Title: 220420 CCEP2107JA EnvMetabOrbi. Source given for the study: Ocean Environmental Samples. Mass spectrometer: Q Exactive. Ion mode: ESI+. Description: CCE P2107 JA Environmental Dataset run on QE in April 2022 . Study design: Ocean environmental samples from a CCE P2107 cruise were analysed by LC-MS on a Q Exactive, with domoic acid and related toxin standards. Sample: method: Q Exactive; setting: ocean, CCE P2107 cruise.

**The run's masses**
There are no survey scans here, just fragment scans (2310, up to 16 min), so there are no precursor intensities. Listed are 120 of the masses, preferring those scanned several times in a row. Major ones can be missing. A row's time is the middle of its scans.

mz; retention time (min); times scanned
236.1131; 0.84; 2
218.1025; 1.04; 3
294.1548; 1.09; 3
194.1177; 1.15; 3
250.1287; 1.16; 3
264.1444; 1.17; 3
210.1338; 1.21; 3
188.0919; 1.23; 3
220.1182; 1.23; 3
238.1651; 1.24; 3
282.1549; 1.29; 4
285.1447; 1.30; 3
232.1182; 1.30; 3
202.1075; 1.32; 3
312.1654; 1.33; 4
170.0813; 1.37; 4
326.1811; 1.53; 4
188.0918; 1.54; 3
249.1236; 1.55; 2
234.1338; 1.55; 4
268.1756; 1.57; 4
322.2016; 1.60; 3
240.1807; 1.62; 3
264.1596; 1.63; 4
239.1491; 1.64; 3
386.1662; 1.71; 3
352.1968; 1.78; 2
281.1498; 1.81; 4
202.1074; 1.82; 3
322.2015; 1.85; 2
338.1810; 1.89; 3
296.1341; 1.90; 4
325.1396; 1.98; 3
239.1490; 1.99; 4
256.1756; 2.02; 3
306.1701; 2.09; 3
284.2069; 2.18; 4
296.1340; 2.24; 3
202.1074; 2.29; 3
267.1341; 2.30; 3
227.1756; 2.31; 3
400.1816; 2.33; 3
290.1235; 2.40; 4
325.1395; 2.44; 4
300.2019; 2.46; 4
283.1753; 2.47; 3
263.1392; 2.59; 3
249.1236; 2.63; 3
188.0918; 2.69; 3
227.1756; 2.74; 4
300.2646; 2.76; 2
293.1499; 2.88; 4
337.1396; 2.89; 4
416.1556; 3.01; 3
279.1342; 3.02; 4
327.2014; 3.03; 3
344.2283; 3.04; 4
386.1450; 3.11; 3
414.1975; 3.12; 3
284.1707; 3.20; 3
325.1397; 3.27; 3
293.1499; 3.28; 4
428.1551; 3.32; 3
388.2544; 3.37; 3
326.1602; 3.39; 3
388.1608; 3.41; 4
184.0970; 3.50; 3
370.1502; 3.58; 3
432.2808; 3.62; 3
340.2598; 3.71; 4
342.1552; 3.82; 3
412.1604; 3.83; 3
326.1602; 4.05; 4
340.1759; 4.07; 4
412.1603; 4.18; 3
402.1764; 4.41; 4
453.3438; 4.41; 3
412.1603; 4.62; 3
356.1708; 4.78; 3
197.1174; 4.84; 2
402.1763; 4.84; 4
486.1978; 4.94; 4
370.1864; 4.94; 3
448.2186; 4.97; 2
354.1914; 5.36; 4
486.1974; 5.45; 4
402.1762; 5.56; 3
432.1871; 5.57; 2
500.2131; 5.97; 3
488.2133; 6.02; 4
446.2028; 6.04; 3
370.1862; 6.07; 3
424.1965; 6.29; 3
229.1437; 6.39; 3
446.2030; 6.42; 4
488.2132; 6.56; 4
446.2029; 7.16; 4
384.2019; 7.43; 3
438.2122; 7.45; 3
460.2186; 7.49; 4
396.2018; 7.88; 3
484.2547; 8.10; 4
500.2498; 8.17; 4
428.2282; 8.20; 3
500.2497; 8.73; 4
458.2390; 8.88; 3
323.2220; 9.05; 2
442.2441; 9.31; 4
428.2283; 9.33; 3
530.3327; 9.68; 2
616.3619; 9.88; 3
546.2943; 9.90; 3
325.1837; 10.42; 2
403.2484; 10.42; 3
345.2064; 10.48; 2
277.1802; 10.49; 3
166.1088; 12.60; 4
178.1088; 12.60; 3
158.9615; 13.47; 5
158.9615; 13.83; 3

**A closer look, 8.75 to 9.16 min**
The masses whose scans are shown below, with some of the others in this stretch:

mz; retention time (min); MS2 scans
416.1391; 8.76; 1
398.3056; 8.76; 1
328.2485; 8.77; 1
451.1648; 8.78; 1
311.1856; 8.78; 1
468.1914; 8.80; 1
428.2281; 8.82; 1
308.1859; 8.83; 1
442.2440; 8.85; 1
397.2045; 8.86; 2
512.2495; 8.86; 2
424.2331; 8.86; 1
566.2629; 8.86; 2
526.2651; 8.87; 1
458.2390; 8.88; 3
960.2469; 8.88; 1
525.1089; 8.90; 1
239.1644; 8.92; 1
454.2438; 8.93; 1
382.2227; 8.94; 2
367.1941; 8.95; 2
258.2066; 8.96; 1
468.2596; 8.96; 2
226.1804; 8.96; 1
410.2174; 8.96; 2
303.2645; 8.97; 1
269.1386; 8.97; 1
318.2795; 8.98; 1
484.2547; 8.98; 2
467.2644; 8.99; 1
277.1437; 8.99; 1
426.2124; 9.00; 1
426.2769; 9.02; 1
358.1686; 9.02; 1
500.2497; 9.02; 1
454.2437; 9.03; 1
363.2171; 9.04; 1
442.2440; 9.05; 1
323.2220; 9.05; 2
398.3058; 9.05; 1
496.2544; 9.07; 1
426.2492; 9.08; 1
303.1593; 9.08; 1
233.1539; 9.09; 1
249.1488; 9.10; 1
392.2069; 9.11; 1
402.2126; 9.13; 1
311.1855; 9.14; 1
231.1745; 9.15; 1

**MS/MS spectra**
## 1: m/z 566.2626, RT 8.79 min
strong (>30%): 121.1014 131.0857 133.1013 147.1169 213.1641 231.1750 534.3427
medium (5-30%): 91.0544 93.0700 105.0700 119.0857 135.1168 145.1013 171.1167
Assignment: Best ion formula, uncertain: C25H44NO11S+.
Peaks:
  231.1750 C16H23O+
  213.1641 C16H21+
  171.1167 C13H15+
  147.1169 C11H15+
  145.1013 C11H13+
  135.1168 C10H15+
  133.1013 C10H13+
  131.0857 C10H11+
  121.1014 C9H13+
  119.0857 C9H11+
  105.0700 C8H9+
  93.0700 C7H9+
  91.0544 C7H7+

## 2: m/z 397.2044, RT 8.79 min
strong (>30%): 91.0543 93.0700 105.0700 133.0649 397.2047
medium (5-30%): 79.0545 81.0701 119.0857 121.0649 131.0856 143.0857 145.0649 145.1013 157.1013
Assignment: Ranked ion formulas (unconfirmed): C21H33O5S+ 0.53; C24H30ClN2O+ 0.17. The first would be C21H32O5S as [M+H]+. If C21H33O5S+: fragments: 157.1013 C12H13+, 145.1013 C11H13+, 145.0649 C10H9O+, 143.0857 C11H11+, 133.0649 C9H9O+, 131.0856 C10H11+, 121.0649 C8H9O+, 119.0857 C9H11+, 105.0700 C8H9+, 93.0700 C7H9+, 91.0543 C7H7+, 81.0701 C6H9+, 79.0545 C6H7+. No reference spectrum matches.

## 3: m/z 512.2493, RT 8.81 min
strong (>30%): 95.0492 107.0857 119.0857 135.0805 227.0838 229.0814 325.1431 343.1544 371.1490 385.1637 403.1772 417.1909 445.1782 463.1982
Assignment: The ion is C25H38NO10+. This scan alone may not settle the call.
Peaks:
  463.1982 C24H31O9+
  417.1909 C23H29O7+
  135.0805 C9H11O+
  119.0857 C9H11+
  107.0857 C8H11+
  95.0492 C6H7O+

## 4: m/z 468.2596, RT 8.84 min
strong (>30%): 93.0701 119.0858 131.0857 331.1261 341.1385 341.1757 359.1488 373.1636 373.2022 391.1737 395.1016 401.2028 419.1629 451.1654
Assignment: The ion is C24H38NO8+.
Peaks:
  373.2022 C22H29O5+
  341.1757 C21H25O4+
  331.1261 C14H21NO8+•
  131.0857 C10H11+
  119.0858 C9H11+
  93.0701 C7H9+

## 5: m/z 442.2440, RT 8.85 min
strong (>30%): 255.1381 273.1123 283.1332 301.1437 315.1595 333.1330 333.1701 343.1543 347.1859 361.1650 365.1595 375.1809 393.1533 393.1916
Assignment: Ion C22H36NO8+, likely [M+NH4]+ of C22H32O8; structure open.
Peaks:
  393.1916 C21H29O7+
  375.1809 C21H27O6+
  365.1595 C19H25O7+
  361.1650 C20H25O6+
  347.1859 C20H27O5+
  343.1543 C20H23O5+
  333.1701 C19H25O5+
  315.1595 C19H23O4+

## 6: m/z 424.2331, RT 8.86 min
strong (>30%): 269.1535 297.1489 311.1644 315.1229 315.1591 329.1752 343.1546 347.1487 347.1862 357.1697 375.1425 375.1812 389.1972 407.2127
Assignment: Ion C22H34NO7+, likely [M+NH4]+ of C22H30O7; structure open.
Peaks:
  389.1972 C22H29O6+ (H2O + NH3 lost)
  375.1812 C21H27O6+
  357.1697 C21H25O5+
  347.1862 C20H27O5+ (C2H7NO2 lost)
  347.1487 C19H23O6+
  343.1546 C20H23O5+
  329.1752 C20H25O4+
  315.1591 C19H23O4+
  311.1644 C20H23O3+
  297.1489 C19H21O3+

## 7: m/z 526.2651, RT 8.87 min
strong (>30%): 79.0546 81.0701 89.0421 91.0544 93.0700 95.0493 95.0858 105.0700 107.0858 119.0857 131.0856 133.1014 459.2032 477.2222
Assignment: Ion C26H40NO10+, likely [M+NH4]+ of C26H36O10; structure open.
Peaks:
  459.2032 C25H31O8+
  133.1014 C10H13+
  131.0856 C10H11+
  119.0857 C9H11+
  107.0858 C8H11+
  105.0700 C8H9+
  95.0858 C7H11+
  95.0493 C6H7O+
  93.0700 C7H9+
  91.0544 C7H7+
  81.0701 C6H9+
  79.0546 C6H7+

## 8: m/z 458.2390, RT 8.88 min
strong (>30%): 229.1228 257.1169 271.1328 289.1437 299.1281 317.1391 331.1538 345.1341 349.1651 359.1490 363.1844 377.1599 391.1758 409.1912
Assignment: Ion C22H36NO9+, likely [M+NH4]+ of C22H32O9; structure open.
Peaks:
  391.1758 C21H27O7+
  377.1599 C20H25O7+
  359.1490 C20H23O6+
  349.1651 C19H25O6+
  345.1341 C19H21O6+
  331.1538 C19H23O5+
  229.1228 C15H17O2+

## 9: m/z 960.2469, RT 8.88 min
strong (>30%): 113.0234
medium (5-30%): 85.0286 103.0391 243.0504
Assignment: Best ion formula, uncertain: C36H50NO29+.
Peaks:
  243.0504 C10H11O7+
  113.0234 C5H5O3+
  103.0391 C4H7O3+
  85.0286 C4H5O2+

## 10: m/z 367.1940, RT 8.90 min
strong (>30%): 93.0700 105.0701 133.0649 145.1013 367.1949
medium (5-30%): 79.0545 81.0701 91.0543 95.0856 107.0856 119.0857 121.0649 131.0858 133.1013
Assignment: The ion is best explained as C20H31O4S+.
Peaks:
  367.1949 precursor
  145.1013 C11H13+
  133.1013 C10H13+
  133.0649 C9H9O+
  131.0858 C10H11+
  121.0649 C8H9O+
  119.0857 C9H11+
  107.0856 C8H11+
  105.0701 C8H9+
  95.0856 C7H11+
  93.0700 C7H9+
  91.0543 C7H7+
  81.0701 C6H9+
  79.0545 C6H7+

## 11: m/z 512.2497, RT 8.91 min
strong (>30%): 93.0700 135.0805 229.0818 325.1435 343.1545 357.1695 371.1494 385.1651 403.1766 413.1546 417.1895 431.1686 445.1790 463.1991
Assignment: The ion is C25H38NO10+. This scan alone may not settle the call.

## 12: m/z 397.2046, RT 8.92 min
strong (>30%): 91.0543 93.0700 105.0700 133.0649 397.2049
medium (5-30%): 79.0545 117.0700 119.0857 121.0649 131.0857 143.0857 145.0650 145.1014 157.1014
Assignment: Ranked ion formulas (unconfirmed): C21H33O5S+ 0.71; C24H30ClN2O+ 0.22. The first would be C21H32O5S as [M+H]+. If C21H33O5S+: assigned product ions: 157.1014 C12H13+, 145.1014 C11H13+, 145.0650 C10H9O+, 143.0857 C11H11+, 133.0649 C9H9O+, 131.0857 C10H11+, 121.0649 C8H9O+, 119.0857 C9H11+, 117.0700 C9H9+, 105.0700 C8H9+, 93.0700 C7H9+, 91.0543 C7H7+, 79.0545 C6H7+. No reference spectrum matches.

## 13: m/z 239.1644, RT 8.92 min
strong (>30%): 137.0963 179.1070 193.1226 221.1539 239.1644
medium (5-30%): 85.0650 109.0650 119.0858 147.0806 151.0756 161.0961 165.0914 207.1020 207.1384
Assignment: The ion is C14H23O3+.
Peaks:
  239.1644 precursor
  221.1539 C14H21O2+ (H2O lost)
  207.1384 C13H19O2+ (CH4O lost)
  193.1226 C12H17O2+ (C2H6O lost)
  179.1070 C11H15O2+ (C3H8O lost)
  165.0914 C10H13O2+ (C4H10O lost)
  161.0961 C11H13O+
  151.0756 C9H11O2+ (C5H12O lost)
  137.0963 C9H13O+ (C5H10O2 lost)
  119.0858 C9H11+ (C5H12O3 lost)
  109.0650 C7H9O+ (C7H14O2 lost)
  85.0650 C5H9O+ (C9H14O2 lost)

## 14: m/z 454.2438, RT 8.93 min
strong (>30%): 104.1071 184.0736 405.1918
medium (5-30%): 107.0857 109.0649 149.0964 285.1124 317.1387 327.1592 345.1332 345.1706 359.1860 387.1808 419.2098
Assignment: By mass alone: 149.0964 C10H13O+, 109.0649 C7H9O+, 107.0857 C8H11+, 104.1071 C5H14NO+. Possible markers: 104.1071 (choline). Ranked ion formulas (unconfirmed): C23H36NO8+ 0.48. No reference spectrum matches.

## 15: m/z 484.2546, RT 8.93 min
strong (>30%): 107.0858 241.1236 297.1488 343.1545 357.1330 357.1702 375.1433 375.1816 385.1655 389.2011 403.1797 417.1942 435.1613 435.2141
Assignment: The ion is C24H38NO9+. This scan alone may not settle the call.

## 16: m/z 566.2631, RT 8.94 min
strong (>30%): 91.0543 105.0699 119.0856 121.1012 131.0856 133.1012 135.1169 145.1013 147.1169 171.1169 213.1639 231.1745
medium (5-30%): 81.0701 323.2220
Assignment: Tentatively the lipid SQMG 16:4 (C25H40O11S, [M+NH4]+).
Peaks:
  323.2220 C19H31O4+
  231.1745 C16H23O+
  213.1639 C16H21+
  171.1169 C13H15+
  147.1169 C11H15+
  145.1013 C11H13+
  135.1169 C10H15+
  133.1012 C10H13+
  131.0856 C10H11+
  121.1012 C9H13+
  119.0856 C9H11+
  105.0699 C8H9+
  91.0543 C7H7+
  81.0701 C6H9+

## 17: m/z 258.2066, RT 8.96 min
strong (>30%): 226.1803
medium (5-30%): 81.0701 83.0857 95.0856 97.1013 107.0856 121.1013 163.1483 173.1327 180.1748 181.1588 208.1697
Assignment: The ion is C14H28NO3+. Likely class: Fatty Acyls.
Peaks:
  226.1803 C13H24NO2+ (CH4O lost)
  208.1697 C13H22NO+
  181.1588 C12H21O+ (C2H7NO2 lost)
  180.1748 C12H22N+ (C2H6O3 lost)
  173.1327 C13H17+
  163.1483 C12H19+
  121.1013 C9H13+
  107.0856 C8H11+
  97.1013 C7H13+ (C7H15NO3 lost)
  95.0856 C7H11+ (C7H17NO3 lost)
  83.0857 C6H11+ (C8H17NO3 lost)
  81.0701 C6H9+ (C8H19NO3 lost)

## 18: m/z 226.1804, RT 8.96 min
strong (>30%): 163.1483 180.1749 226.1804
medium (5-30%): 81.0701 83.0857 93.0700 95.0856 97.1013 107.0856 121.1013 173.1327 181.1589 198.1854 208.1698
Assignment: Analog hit: Brassylic acid | O=C(O)CCCCCCCCCCCC(=O)O | [M+H-H2O]+ | delta -0.9840 | +HN -O. (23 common, 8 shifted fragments) That gives C13H24NO2+. Reads as O replaced by NH (such as acid to amide). The formula is firmer than the structure.
Peaks:
  226.1804 precursor
  208.1698 C13H22NO+ (H2O lost)
  181.1589 C12H21O+ (CH3NO lost)
  180.1749 C12H22N+ (CH2O2 lost)
  173.1327 C13H17+ (2 H2O + NH3 lost)
  163.1483 C12H19+ (CH5NO2 lost)
  121.1013 C9H13+ (C4H11NO2 lost)
  107.0856 C8H11+ (C5H13NO2 lost)
  97.1013 C7H13+ (C6H11NO2 lost)
  95.0856 C7H11+ (C6H13NO2 lost)
  93.0700 C7H9+ (C6H15NO2 lost)
  83.0857 C6H11+ (C7H13NO2 lost)
  81.0701 C6H9+ (C7H15NO2 lost)

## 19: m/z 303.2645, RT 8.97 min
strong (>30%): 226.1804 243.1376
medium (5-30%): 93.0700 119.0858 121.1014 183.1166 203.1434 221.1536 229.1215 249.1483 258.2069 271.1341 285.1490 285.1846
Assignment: Losses from the precursor: C2H7N to 258.2069. By mass alone: 93.0700 C7H9+. No confident formula. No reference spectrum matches.

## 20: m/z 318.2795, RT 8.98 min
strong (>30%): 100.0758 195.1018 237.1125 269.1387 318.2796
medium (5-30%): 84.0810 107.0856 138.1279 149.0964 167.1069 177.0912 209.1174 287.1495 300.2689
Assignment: The ion is C21H36NO+. Some main peaks are unassigned, so the spectrum may be mixed.

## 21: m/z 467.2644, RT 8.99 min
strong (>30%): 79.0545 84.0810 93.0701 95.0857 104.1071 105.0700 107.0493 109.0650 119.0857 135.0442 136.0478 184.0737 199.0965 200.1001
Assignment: By mass alone: 119.0857 C9H11+, 109.0650 C7H9O+, 107.0493 C7H7O+, 105.0700 C8H9+, 104.1071 C5H14NO+, 95.0857 C7H11+, 93.0701 C7H9+, 84.0810 C5H10N+, 79.0545 C6H7+. Possible markers: 104.1071 (choline), 84.0810 (lysine or pipecolate immonium). No confident formula. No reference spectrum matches.

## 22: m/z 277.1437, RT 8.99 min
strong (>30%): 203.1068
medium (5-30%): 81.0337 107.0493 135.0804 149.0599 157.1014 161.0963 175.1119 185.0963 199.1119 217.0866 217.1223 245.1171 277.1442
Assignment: The ion is C16H21O4+.
Peaks:
  277.1442 precursor
  245.1171 C15H17O3+ (CH4O lost)
  217.1223 C14H17O2+ (C2H4O2 lost)
  217.0866 C13H13O3+ (C3H8O lost)
  203.1068 C13H15O2+ (C3H6O2 lost)
  199.1119 C14H15O+ (C2H6O3 lost)
  185.0963 C13H13O+ (C3H8O3 lost)
  175.1119 C12H15O+ (C4H6O3 lost)
  161.0963 C11H13O+ (C5H8O3 lost)
  157.1014 C12H13+ (C4H8O4 lost)
  149.0599 C9H9O2+ (C7H12O2 lost)
  135.0804 C9H11O+ (C7H10O3 lost)
  107.0493 C7H7O+ (C9H14O3 lost)
  81.0337 C5H5O+ (C11H16O3 lost)

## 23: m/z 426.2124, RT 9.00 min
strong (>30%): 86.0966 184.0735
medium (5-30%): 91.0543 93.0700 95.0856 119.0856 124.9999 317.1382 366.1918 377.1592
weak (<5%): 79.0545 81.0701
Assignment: Ranked ion formulas (unconfirmed): C21H32NO8+ 0.72. If C21H32NO8+: assigned product ions: 377.1592 C20H25O7+, 366.1918 C19H28NO6+, 317.1382 C18H21O5+, 119.0856 C9H11+, 95.0856 C7H11+, 93.0700 C7H9+, 91.0543 C7H7+, 81.0701 C6H9+, 79.0545 C6H7+. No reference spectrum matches.

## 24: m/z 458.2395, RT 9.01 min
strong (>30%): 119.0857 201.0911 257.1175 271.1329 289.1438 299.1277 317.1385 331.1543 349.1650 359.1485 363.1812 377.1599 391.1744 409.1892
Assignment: Ion C22H36NO9+, likely [M+NH4]+ of C22H32O9; structure open.
Peaks:
  377.1599 C20H25O7+
  363.1812 C20H27O6+
  359.1485 C20H23O6+
  349.1650 C19H25O6+
  331.1543 C19H23O5+
  201.0911 C13H13O2+
  119.0857 C9H11+

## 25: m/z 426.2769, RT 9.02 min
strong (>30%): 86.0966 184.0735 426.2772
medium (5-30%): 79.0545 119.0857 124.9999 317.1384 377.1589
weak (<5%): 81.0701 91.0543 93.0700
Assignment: By mass alone: 119.0857 C9H11+, 86.0966 C5H12N+, 79.0545 C6H7+. Ranked ion formulas (unconfirmed): C23H41NO4P+ 0.14. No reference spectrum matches.

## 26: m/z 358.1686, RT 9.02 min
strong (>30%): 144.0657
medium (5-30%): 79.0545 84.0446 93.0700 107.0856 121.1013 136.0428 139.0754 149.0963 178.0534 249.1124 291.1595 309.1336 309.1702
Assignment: Ranked ion formulas (unconfirmed): C17H28NO5S+ 0.78. If C17H28NO5S+: peaks explained: 309.1702 C17H25O5+, 291.1595 C17H23O4+, 249.1124 C14H17O4+, 178.0534 C6H12NO3S+, 149.0963 C10H13O+, 144.0657 C6H10NO3+, 139.0754 C8H11O2+, 136.0428 C4H10NO2S+, 121.1013 C9H13+, 107.0856 C8H11+, 93.0700 C7H9+, 84.0446 C4H6NO+, 79.0545 C6H7+. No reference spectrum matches.

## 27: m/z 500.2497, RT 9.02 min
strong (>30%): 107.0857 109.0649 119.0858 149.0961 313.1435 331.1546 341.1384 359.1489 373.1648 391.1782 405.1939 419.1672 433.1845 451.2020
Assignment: Ion C24H38NO10+, likely [M+NH4]+ of C24H34O10; structure open.
Peaks:
  373.1648 C21H25O6+
  149.0961 C10H13O+
  119.0858 C9H11+
  109.0649 C7H9O+
  107.0857 C8H11+

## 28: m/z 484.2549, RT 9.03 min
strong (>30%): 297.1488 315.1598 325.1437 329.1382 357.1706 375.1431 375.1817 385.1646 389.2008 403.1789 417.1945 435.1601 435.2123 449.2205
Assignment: The ion is C24H38NO9+.

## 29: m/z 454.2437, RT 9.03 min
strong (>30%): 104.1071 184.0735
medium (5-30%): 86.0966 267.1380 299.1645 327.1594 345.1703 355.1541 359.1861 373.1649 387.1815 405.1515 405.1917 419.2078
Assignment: Losses from the precursor: H2O + NH3 to 419.2078. Ranked ion formulas (unconfirmed): C23H36NO8+ 0.53. If C23H36NO8+: assigned product ions: 419.2078 C23H31O7+, 405.1917 C22H29O7+, 387.1815 C22H27O6+, 373.1649 C21H25O6+, 359.1861 C21H27O5+, 355.1541 C21H23O5+, 345.1703 C20H25O5+, 327.1594 C20H23O4+. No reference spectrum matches.

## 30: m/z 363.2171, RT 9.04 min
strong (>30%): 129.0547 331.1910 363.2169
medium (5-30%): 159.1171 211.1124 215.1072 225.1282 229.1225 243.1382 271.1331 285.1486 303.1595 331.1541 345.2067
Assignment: The ion is C21H31O5+.
Peaks:
  363.2169 precursor
  345.2067 C21H29O4+ (H2O lost)
  331.1910 C20H27O4+ (CH4O lost)
  303.1595 C18H23O4+ (C3H8O lost)
  285.1486 C18H21O3+
  243.1382 C16H19O2+ (C5H12O3 lost)
  229.1225 C15H17O2+ (C6H14O3 lost)
  215.1072 C14H15O2+ (C7H16O3 lost)
  159.1171 C12H15+
  129.0547 C6H9O3+

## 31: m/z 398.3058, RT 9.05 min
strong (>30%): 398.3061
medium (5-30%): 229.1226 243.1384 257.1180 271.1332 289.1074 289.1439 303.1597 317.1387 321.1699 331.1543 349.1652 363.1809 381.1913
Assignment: No confident formula. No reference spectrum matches.

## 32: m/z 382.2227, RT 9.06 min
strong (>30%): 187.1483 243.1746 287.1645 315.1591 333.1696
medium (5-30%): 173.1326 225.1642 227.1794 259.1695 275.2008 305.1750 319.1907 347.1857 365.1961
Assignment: Ion C20H32NO6+, likely [M+NH4]+ of C20H28O6; structure open.
Peaks:
  365.1961 C20H29O6+ (NH3 lost)
  347.1857 C20H27O5+ (H2O + NH3 lost)
  333.1696 C19H25O5+
  319.1907 C19H27O4+ (CH5NO2 lost)
  315.1591 C19H23O4+
  305.1750 C18H25O4+ (C2H7NO2 lost)
  287.1645 C18H23O3+
  275.2008 C18H27O2+ (C2H5NO4 lost)
  259.1695 C17H23O2+ (C3H9NO4 lost)
  243.1746 C17H23O+ (C3H9NO5 lost)
  227.1794 C17H23+ (C3H9NO6 lost)
  225.1642 C17H21+
  187.1483 C14H19+ (C6H13NO6 lost)
  173.1326 C13H17+

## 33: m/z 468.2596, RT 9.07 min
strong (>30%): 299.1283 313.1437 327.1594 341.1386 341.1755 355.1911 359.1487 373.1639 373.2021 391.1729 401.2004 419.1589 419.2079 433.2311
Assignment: Ion C24H38NO8+, likely [M+NH4]+ of C24H34O8; structure open.

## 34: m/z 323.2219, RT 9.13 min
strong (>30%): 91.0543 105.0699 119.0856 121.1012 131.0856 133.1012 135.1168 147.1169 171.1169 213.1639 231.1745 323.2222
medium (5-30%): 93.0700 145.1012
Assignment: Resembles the [M+H]+ spectrum of Dihydrotestosterone (CC12CCC3C(CCC4CC(=O)CCC43C)C1CCC2O, m/z 291.2319); the precursor differs by +O2. (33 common, 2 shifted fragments) Formula C19H30O4, [M+H]+. The link is tentative.
Peaks:
  323.2222 precursor
  213.1639 C16H21+
  171.1169 C13H15+
  147.1169 C11H15+ (C8H16O4 lost)
  145.1012 C11H13+ (C8H18O4 lost)
  135.1168 C10H15+ (C9H16O4 lost)
  133.1012 C10H13+ (C9H18O4 lost)
  131.0856 C10H11+ (C9H20O4 lost)
  121.1012 C9H13+
  119.0856 C9H11+
  105.0699 C8H9+
  93.0700 C7H9+
  91.0543 C7H7+

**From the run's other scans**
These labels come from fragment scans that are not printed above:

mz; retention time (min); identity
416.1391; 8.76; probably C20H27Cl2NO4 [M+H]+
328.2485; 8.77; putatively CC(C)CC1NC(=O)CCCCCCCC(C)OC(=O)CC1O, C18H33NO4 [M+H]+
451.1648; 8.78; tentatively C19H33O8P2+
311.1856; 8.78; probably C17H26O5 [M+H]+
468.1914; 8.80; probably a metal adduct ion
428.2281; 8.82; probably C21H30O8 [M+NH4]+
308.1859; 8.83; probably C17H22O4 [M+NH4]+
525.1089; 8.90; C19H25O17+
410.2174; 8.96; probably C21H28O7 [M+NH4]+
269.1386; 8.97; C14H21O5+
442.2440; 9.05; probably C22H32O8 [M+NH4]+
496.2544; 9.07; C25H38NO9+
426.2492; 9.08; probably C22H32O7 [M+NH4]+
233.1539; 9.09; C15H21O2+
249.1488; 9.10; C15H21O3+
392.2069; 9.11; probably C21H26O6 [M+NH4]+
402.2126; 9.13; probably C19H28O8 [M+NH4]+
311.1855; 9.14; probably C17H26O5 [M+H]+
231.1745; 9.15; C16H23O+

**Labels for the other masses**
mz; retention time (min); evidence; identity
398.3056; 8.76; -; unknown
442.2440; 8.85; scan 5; probably C22H32O8 [M+NH4]+
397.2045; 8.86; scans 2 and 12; unknown
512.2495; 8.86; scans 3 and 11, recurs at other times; probably C25H38NO10+ (perhaps background, or a peak's tail)
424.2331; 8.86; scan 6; probably C22H30O7 [M+NH4]+
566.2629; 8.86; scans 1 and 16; tentatively SQMG 16:4, C25H40O11S [M+NH4]+
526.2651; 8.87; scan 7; probably C26H36O10 [M+NH4]+
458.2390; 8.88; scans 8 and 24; probably C22H32O9 [M+NH4]+
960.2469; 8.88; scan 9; tentatively C36H50NO29+
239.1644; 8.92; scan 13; C14H23O3+
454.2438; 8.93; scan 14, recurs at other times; unknown (perhaps background, or a peak's tail)
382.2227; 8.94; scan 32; probably C20H28O6 [M+NH4]+
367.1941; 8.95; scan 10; C20H31O4S+
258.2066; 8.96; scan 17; C14H28NO3+
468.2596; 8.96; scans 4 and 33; probably C24H34O8 [M+NH4]+
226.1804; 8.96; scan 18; C13H24NO2+
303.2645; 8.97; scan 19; unknown
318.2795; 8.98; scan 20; probably C21H36NO+ (the spectrum may be mixed)
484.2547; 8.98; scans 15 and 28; probably C24H38NO9+
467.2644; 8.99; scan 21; unknown
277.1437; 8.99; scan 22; C16H21O4+
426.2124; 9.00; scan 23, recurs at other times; unknown (perhaps background, or a peak's tail)
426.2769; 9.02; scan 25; unknown
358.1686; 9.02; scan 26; unknown
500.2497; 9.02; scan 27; probably C24H34O10 [M+NH4]+
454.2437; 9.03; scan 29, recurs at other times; unknown (perhaps background, or a peak's tail)
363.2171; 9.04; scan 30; C21H31O5+
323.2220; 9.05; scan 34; probably C19H30O4 [M+H]+
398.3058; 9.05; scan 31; unknown
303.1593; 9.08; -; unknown